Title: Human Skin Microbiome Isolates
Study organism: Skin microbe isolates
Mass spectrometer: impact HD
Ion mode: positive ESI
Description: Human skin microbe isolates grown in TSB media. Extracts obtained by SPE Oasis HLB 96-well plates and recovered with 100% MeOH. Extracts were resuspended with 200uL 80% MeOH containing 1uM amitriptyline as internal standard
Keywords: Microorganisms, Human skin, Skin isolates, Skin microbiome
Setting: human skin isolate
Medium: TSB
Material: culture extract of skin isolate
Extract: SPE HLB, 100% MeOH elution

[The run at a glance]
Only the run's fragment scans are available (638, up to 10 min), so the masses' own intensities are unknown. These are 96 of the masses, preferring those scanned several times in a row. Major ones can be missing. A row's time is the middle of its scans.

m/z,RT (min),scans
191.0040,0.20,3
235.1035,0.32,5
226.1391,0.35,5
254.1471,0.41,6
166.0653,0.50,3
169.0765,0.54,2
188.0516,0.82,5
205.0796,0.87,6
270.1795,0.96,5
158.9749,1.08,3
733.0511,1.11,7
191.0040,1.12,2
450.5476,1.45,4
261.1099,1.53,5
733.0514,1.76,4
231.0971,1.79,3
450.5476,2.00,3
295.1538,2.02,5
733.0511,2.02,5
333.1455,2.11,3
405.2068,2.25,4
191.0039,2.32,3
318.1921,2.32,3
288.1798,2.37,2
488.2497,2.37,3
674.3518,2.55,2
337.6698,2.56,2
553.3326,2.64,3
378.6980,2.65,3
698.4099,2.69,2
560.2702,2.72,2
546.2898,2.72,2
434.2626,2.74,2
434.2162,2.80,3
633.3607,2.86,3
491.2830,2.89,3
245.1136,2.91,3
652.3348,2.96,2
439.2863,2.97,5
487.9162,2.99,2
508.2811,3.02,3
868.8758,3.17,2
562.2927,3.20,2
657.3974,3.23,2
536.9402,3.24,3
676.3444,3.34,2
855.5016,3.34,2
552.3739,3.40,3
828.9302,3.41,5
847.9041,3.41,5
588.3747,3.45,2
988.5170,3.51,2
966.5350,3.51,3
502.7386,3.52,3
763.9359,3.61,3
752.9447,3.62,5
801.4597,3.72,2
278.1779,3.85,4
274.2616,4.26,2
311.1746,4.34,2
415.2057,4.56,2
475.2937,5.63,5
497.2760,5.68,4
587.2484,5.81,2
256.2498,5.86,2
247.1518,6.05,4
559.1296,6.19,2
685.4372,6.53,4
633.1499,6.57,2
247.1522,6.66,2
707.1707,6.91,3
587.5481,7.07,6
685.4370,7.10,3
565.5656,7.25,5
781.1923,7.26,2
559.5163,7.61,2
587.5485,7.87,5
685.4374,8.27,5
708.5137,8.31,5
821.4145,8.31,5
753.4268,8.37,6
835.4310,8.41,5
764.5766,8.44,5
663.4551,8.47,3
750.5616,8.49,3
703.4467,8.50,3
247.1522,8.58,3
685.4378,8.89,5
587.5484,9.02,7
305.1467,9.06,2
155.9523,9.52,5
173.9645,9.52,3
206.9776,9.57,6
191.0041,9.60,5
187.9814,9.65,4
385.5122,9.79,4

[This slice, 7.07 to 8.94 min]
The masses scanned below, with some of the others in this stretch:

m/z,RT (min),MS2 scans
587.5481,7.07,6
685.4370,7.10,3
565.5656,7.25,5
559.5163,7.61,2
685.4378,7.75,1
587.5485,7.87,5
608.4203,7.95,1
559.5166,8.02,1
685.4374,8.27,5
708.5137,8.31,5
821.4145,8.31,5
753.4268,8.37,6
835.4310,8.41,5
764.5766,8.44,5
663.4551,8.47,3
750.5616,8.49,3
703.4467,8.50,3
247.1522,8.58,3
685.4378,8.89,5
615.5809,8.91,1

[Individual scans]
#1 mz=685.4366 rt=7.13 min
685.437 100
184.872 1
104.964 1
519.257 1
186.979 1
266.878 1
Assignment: Ion formula C42H63NaO4P+; adduct and structure open. Another ion of the same compound would help confirm this.

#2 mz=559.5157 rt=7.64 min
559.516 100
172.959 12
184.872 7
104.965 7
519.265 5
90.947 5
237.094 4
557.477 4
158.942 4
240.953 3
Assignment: Likely inorganic or metal-containing ion. (p = 0.80)

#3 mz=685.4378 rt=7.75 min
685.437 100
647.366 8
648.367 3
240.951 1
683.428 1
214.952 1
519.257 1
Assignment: Ion formula probably C42H63NaO4P+. Another ion of the same compound would help confirm this.

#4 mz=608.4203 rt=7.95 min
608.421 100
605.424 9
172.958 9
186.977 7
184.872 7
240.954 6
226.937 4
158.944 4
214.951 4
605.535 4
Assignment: Ion formula probably C31H64NO6P2+. This scan alone may not settle the call.

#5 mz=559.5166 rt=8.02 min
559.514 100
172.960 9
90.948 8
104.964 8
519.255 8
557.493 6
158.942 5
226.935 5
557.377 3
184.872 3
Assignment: Likely inorganic or metal-containing ion. (p = 0.80)

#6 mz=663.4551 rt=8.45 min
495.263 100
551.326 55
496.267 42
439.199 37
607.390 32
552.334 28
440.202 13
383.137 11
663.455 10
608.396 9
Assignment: Ion formula C42H64O4P+; adduct and structure open. This scan alone may not settle the call.

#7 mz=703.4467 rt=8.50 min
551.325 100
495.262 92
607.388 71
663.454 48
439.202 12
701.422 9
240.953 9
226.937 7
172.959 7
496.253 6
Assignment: Ion formula probably C42H65NaO5P+. (p = 0.87).
Peak formulas, by exact mass:
  495.262 C28H41NaO4P+
  551.325 C32H49NaO4P+ loss of C10H16O
  607.388 C36H57NaO4P+ loss of C6H8O
  663.454 C42H64O4P+ loss of HNaO

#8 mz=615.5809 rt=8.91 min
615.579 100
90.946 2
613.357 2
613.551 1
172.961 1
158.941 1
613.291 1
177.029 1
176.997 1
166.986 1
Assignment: Ion formula probably C38H76N2NaO2+. This scan alone may not settle the call.

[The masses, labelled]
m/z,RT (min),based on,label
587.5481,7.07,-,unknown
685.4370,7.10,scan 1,probably C42H63NaO4P+
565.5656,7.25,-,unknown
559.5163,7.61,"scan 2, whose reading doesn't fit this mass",unknown
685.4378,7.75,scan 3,tentatively C42H63NaO4P+
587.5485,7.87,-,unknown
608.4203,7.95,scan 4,tentatively C31H64NO6P2+
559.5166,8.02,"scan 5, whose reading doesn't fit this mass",unknown
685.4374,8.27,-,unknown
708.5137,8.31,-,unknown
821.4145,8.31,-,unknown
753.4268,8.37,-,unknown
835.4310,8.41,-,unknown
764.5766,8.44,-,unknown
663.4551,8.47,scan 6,probably C42H64O4P+
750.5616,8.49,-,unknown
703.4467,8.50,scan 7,tentatively C42H65NaO5P+
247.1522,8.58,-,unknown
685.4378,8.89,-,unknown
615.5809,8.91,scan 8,tentatively C38H76N2NaO2+